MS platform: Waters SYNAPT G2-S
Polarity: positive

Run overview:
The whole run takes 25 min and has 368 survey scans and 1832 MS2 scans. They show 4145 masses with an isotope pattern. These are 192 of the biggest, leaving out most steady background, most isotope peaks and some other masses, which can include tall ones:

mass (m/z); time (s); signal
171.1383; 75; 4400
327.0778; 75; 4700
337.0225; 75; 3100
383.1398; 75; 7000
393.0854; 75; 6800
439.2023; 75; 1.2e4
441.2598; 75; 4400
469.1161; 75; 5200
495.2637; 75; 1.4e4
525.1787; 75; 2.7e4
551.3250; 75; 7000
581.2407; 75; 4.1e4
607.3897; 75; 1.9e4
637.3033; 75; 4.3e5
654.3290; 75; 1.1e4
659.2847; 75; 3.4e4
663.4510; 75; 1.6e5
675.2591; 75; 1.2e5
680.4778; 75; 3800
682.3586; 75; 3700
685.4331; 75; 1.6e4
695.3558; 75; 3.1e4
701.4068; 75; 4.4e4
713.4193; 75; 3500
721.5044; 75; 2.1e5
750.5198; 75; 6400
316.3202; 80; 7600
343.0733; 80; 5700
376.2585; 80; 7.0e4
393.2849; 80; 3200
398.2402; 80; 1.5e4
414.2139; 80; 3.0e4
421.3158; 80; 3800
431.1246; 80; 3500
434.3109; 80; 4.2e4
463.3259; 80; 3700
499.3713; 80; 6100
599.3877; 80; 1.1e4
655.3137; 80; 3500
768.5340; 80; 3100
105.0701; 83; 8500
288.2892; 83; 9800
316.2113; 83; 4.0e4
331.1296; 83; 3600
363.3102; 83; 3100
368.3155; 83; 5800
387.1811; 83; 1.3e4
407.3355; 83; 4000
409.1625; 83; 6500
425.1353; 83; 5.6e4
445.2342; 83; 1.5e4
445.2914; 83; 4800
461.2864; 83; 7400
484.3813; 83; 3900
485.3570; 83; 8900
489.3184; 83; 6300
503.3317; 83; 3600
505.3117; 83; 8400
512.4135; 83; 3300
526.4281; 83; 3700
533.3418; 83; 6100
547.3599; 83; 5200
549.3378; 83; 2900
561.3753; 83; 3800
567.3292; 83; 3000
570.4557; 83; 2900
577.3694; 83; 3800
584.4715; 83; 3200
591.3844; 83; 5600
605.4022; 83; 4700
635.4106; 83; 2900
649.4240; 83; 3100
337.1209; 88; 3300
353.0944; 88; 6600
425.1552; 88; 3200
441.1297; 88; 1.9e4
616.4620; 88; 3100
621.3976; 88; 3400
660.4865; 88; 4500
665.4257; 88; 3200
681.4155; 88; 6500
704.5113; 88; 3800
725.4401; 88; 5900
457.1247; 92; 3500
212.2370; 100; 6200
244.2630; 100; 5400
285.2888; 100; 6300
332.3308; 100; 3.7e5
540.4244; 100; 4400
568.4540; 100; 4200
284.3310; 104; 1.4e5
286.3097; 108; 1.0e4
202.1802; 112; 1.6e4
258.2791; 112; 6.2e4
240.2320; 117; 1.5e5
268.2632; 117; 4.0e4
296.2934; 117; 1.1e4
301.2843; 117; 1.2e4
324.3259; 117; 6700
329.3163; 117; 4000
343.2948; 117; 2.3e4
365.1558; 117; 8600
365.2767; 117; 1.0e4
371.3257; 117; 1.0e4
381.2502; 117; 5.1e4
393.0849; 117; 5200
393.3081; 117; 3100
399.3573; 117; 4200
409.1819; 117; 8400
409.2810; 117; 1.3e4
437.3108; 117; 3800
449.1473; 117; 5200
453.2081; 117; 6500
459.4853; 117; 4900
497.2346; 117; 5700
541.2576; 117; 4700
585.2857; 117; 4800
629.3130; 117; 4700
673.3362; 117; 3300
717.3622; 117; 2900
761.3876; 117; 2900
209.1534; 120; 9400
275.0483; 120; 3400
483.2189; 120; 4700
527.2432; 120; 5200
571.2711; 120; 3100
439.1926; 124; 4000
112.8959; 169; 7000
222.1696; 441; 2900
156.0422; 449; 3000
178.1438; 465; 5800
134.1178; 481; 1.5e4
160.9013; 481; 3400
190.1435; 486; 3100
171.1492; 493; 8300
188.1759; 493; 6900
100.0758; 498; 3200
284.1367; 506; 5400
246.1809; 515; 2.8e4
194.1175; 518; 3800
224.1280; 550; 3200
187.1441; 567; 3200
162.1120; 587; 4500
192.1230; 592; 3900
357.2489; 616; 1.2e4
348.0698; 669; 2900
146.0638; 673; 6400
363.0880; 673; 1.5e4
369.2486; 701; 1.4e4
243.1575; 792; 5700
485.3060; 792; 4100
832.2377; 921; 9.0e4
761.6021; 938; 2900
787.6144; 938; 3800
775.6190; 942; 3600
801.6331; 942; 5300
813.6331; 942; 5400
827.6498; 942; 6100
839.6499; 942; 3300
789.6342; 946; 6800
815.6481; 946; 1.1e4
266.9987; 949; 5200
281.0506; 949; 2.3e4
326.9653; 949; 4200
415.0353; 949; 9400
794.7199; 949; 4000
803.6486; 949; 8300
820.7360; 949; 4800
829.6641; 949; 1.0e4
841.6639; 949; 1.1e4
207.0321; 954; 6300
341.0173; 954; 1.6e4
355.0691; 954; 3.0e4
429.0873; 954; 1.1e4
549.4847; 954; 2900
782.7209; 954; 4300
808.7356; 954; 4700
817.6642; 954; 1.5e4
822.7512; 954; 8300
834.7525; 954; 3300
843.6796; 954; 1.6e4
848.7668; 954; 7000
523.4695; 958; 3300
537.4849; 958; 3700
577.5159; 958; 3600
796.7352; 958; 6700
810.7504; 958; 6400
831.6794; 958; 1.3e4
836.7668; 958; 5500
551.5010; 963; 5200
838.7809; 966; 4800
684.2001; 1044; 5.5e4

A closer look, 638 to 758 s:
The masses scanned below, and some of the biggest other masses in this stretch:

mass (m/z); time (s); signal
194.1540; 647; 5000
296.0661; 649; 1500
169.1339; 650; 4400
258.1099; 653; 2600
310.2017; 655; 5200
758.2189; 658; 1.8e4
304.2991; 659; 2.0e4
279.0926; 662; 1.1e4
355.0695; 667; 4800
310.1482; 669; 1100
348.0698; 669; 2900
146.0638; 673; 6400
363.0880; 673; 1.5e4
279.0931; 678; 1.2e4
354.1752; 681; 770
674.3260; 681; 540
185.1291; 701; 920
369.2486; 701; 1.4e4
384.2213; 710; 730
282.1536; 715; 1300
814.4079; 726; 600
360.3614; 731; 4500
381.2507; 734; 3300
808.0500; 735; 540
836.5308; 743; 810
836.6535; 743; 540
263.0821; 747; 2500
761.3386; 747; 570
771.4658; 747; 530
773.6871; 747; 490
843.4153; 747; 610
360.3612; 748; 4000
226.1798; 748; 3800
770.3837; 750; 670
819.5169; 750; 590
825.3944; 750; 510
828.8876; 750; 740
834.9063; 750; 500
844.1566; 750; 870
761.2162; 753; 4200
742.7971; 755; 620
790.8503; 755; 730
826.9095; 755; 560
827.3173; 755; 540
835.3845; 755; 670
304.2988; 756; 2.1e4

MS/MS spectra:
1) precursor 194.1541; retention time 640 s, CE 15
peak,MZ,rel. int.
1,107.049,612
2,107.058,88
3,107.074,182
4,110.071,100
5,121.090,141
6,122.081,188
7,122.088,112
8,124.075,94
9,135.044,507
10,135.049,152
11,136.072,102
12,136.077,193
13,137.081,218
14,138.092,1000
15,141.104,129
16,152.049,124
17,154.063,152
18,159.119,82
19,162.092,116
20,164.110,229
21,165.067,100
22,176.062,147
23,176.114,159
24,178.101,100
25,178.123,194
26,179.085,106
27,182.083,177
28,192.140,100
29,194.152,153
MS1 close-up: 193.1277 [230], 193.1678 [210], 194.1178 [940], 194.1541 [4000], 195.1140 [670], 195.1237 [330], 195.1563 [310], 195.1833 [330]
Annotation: Losses from the precursor: C4H8 to 138.092. Low-mass fragments fit 138.092 C8H12NO+, 107.049 C7H7O+. No formula scored well. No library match.

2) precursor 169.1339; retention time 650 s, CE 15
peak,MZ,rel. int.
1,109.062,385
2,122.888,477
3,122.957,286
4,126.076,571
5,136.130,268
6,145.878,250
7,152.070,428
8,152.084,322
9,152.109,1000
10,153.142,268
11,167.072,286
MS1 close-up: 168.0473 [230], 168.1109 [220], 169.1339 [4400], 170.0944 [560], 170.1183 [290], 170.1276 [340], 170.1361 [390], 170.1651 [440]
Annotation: Losses from the precursor: NH3 to 152.109. No formula scored well. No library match.

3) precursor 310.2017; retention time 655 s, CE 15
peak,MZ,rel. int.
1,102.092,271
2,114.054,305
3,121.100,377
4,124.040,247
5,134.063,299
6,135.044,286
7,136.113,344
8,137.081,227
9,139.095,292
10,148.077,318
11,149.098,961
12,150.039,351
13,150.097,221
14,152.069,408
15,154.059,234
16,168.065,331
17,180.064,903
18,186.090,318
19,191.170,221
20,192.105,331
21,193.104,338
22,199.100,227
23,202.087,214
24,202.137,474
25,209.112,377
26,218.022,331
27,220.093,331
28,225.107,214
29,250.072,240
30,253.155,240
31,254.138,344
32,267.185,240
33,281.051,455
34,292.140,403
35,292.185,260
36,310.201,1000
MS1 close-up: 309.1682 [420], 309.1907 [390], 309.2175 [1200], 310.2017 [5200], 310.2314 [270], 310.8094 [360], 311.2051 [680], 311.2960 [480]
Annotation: Losses from the precursor: C4H8 to 254.138. Low-mass fragments fit 168.065 C8H10NO3+, 137.081 C5H13O4+, 124.040 C6H6NO2+, 114.054 C5H8NO2+. No formula scored well. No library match.

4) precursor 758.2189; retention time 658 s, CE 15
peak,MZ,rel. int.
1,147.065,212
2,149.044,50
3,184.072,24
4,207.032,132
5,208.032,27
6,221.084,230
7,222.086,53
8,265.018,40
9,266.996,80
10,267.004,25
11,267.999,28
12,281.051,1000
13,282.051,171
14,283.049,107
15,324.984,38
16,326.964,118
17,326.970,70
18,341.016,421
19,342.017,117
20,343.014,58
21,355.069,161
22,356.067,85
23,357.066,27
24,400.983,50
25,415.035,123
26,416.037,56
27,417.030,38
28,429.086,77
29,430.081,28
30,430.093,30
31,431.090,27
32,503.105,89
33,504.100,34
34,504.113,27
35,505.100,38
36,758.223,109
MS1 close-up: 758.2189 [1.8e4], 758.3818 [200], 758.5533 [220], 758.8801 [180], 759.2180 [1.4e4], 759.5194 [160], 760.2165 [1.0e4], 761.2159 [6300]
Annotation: Low-mass fragments fit 149.044 C5H9O5+, 147.065 C6H11O4+. No formula scored well. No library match.

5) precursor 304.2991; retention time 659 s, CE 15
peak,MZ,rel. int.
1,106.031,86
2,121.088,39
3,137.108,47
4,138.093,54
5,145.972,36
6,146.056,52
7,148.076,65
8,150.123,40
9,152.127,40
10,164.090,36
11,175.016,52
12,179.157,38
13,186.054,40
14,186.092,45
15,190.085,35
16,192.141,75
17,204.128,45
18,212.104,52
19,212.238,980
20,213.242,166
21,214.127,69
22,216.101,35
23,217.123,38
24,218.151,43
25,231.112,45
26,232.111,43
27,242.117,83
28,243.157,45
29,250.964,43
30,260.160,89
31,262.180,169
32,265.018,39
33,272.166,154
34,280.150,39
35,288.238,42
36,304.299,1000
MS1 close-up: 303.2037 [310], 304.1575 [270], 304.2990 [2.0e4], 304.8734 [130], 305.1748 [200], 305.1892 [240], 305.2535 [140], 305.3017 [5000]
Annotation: [M]+ of C21H38N; a weak lead is Benzododecinium, CCCCCCCCCCCC[N+](C)(C)Cc1ccccc1 or something close to it.
Peak assignments: m/z 212.238 C14H30N+ (C7H8 lost); m/z 304.299 C21H38N+ (precursor)

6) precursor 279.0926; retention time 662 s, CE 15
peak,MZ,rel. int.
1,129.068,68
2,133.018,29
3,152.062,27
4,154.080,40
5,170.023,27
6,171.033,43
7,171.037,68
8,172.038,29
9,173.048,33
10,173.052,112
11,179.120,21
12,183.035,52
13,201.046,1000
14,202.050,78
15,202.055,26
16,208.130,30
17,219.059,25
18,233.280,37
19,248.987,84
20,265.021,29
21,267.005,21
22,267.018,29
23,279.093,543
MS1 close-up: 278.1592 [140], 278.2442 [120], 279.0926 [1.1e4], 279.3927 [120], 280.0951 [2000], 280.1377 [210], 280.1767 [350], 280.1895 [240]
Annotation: Tentative composition C18H16OP+. The call may need more than this one scan.
Peak assignments: m/z 201.046 C12H10OP+ (C6H6 lost); m/z 279.093 C18H16OP+ (precursor)
Ranked candidates for C18H15OP [M+H]+: Triphenylphosphine oxide, O=P(c1ccccc1)(c1ccccc1)c1ccccc1: 40%; not listed: 60%

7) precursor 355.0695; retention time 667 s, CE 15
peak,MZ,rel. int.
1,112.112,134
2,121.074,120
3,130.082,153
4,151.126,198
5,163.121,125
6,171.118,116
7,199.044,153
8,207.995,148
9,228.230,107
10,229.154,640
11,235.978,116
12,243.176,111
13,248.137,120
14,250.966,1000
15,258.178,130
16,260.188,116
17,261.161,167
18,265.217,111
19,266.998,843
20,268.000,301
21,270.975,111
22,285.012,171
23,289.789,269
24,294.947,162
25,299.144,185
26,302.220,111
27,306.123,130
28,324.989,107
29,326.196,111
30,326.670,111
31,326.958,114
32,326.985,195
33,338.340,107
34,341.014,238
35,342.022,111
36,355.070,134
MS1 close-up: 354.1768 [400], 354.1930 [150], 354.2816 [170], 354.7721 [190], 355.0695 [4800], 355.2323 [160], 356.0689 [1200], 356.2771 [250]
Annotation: Low-mass fragments fit 112.112 C7H14N+. No formula scored well. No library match.

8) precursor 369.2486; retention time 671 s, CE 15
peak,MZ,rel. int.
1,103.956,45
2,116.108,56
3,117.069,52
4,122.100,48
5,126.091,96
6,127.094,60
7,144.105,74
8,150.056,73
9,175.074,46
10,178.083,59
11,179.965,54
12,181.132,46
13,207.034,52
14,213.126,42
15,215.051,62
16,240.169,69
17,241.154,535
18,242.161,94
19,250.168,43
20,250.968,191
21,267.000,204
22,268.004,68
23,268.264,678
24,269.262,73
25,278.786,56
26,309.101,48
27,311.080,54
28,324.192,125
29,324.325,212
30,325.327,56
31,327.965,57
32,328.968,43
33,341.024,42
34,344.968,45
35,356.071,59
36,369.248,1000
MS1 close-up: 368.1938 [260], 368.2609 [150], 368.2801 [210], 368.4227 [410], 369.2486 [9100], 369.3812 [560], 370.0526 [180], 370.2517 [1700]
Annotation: Losses from the precursor: C2H7N to 324.192. Low-mass fragments fit 126.091 C7H12NO+, 117.069 C9H9+. No formula scored well. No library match.

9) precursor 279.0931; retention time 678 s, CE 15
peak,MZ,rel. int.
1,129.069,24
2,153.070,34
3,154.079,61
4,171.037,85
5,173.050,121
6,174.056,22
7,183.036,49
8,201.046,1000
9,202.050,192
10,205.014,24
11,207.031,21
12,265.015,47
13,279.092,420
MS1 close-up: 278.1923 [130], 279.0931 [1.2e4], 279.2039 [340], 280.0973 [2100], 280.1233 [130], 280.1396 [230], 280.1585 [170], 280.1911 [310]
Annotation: Tentatively Triphenylphosphine oxide, O=P(c1ccccc1)(c1ccccc1)c1ccccc1 (C18H15OP, [M+H]+). A better scan would help confirm this.
Peak assignments: m/z 201.046 C12H10OP+ (C6H6 lost); m/z 279.092 C18H16OP+ (precursor)
Ranked candidates for C18H15OP [M+H]+: Triphenylphosphine oxide, O=P(c1ccccc1)(c1ccccc1)c1ccccc1: 60%; not listed: 40%

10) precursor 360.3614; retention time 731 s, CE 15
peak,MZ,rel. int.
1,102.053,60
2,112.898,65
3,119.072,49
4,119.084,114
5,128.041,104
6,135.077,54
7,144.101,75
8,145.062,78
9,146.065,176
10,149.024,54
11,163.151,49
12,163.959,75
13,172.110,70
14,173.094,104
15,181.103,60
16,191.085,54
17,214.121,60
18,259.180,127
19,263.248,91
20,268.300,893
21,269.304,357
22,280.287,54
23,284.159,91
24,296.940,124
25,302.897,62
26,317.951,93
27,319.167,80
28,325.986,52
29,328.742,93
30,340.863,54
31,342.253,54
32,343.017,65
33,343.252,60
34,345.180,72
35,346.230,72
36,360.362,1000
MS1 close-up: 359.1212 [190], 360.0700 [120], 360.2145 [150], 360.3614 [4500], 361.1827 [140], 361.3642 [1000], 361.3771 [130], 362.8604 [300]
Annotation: [M]+ of C25H46N; a weak lead is Cetalkonium, CCCCCCCCCCCCCCCC[N+](C)(C)Cc1ccccc1 or something close to it.

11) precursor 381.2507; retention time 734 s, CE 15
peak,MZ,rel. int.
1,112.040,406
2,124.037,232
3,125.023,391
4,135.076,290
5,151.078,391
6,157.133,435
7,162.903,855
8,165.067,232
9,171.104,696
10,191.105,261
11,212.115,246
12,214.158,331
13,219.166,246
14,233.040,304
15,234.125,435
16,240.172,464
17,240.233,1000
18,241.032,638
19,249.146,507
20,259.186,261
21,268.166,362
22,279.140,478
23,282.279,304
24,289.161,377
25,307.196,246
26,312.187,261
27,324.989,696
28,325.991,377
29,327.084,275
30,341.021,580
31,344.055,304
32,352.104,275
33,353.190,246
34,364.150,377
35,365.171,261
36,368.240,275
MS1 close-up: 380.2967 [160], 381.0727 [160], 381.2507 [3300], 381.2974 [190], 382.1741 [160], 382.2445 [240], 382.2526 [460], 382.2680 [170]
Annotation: Losses from the precursor: C2H8NO4P to 240.233. No formula scored well. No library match.

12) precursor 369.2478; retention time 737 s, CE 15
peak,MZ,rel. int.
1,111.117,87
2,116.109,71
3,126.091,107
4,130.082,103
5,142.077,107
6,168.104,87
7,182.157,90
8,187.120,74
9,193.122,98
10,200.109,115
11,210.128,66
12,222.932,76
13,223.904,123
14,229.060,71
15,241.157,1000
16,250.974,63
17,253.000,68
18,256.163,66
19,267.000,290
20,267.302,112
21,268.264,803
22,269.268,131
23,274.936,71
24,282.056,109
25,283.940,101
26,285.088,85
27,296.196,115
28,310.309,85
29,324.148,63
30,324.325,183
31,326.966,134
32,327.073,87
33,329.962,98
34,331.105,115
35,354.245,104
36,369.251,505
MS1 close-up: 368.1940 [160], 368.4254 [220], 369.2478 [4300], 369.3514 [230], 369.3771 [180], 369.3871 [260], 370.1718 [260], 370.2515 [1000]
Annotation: Low-mass fragments fit 126.091 C7H12NO+, 111.117 C8H15+. No formula scored well. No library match.

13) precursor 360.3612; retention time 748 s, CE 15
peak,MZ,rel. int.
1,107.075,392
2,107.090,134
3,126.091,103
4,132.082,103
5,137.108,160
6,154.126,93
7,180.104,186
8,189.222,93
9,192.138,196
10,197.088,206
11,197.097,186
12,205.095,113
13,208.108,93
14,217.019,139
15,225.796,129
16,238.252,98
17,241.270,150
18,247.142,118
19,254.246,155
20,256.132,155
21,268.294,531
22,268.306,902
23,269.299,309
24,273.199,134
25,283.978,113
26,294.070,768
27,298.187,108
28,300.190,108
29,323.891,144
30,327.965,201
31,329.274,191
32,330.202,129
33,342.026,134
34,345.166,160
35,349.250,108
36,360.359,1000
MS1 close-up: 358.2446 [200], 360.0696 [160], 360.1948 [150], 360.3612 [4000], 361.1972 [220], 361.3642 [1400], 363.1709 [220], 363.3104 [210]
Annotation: Losses from the precursor: C3H9NO2 to 269.299. Low-mass fragments fit 137.108 C8H13N2+. No formula scored well. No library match.

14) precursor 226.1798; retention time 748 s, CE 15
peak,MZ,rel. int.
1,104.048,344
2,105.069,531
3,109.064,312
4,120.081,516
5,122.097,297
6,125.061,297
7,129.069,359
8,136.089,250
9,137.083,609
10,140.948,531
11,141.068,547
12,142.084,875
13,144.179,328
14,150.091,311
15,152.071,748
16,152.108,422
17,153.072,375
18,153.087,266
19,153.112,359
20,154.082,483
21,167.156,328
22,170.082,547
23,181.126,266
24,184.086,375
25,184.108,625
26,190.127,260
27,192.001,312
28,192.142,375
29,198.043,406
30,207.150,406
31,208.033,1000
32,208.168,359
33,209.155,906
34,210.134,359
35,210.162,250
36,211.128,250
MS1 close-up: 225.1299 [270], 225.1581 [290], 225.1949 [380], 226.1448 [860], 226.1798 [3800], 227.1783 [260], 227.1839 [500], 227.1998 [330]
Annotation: Composition C13H24NO2+; not identified further. Much of the strong signal is not assigned to this ion.

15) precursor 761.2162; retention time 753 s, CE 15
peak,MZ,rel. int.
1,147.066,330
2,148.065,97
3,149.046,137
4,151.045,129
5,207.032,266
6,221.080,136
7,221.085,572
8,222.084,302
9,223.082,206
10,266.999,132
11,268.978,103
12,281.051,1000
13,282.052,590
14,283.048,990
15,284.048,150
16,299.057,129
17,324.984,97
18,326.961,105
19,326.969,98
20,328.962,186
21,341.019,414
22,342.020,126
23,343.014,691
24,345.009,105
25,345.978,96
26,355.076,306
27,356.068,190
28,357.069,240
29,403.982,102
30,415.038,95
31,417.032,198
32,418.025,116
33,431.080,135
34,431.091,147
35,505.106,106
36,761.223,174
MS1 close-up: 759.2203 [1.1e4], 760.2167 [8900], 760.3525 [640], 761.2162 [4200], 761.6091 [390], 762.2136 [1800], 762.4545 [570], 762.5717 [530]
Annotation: Likely siloxane background ion. A better scan would help confirm this.

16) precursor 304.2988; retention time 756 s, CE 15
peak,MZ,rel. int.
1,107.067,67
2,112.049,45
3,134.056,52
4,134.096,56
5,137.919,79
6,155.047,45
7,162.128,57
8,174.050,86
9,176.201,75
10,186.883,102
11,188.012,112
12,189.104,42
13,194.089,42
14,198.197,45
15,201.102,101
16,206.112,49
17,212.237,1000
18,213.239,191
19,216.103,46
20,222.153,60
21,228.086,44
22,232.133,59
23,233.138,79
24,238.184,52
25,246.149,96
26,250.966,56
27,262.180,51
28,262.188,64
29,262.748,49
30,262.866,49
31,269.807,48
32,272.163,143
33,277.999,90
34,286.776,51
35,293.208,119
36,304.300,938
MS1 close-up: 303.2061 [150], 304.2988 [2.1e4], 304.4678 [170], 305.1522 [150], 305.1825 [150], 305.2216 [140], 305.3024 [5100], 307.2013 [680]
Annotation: [M]+ of C21H38N; a weak lead is Benzododecinium, CCCCCCCCCCCC[N+](C)(C)Cc1ccccc1 or something close to it.
Peak assignments: m/z 134.096 C9H12N+; m/z 162.128 C11H16N+; m/z 212.237 C14H30N+ (C7H8 lost); m/z 304.300 C21H38N+ (precursor)

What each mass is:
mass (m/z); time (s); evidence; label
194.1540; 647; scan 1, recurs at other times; no label (perhaps background, or a peak's tail)
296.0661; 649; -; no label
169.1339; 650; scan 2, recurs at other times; no label (perhaps background, or a peak's tail)
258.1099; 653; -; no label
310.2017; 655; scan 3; no label
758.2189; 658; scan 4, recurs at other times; no label (perhaps background, or a peak's tail)
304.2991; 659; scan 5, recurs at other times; tentatively Benzododecinium or an isomer, C21H38N [M]+, usually a lab contaminant (perhaps background, or a peak's tail)
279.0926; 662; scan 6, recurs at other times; tentatively C18H16OP+ (perhaps background, or a peak's tail)
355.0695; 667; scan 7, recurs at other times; no label (perhaps background, or a peak's tail)
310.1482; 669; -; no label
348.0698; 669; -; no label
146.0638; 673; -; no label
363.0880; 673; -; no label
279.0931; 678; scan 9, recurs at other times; tentatively Triphenylphosphine oxide, C18H15OP [M+H]+, usually a lab contaminant (perhaps background, or a peak's tail)
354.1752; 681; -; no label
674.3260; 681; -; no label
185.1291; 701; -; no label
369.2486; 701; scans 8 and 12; no label
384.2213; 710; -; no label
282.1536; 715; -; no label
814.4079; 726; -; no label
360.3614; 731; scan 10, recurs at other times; tentatively Cetalkonium or an isomer, C25H46N [M]+, usually a lab contaminant (perhaps background, or a peak's tail)
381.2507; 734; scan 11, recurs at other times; no label (perhaps background, or a peak's tail)
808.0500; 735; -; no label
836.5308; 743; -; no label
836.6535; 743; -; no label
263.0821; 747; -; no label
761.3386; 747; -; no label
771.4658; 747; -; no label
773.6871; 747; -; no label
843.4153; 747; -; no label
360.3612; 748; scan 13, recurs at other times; no label (perhaps background, or a peak's tail)
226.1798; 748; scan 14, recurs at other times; probably C13H24NO2+ (the spectrum may be mixed) (perhaps background, or a peak's tail)
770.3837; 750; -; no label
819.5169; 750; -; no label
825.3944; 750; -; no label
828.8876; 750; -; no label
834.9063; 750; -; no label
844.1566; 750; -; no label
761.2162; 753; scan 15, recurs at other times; probably a siloxane background ion (perhaps background, or a peak's tail)
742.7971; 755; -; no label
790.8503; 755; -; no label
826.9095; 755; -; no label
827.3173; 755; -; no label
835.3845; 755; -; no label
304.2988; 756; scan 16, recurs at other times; tentatively Benzododecinium or an isomer, C21H38N [M]+, usually a lab contaminant (perhaps background, or a peak's tail)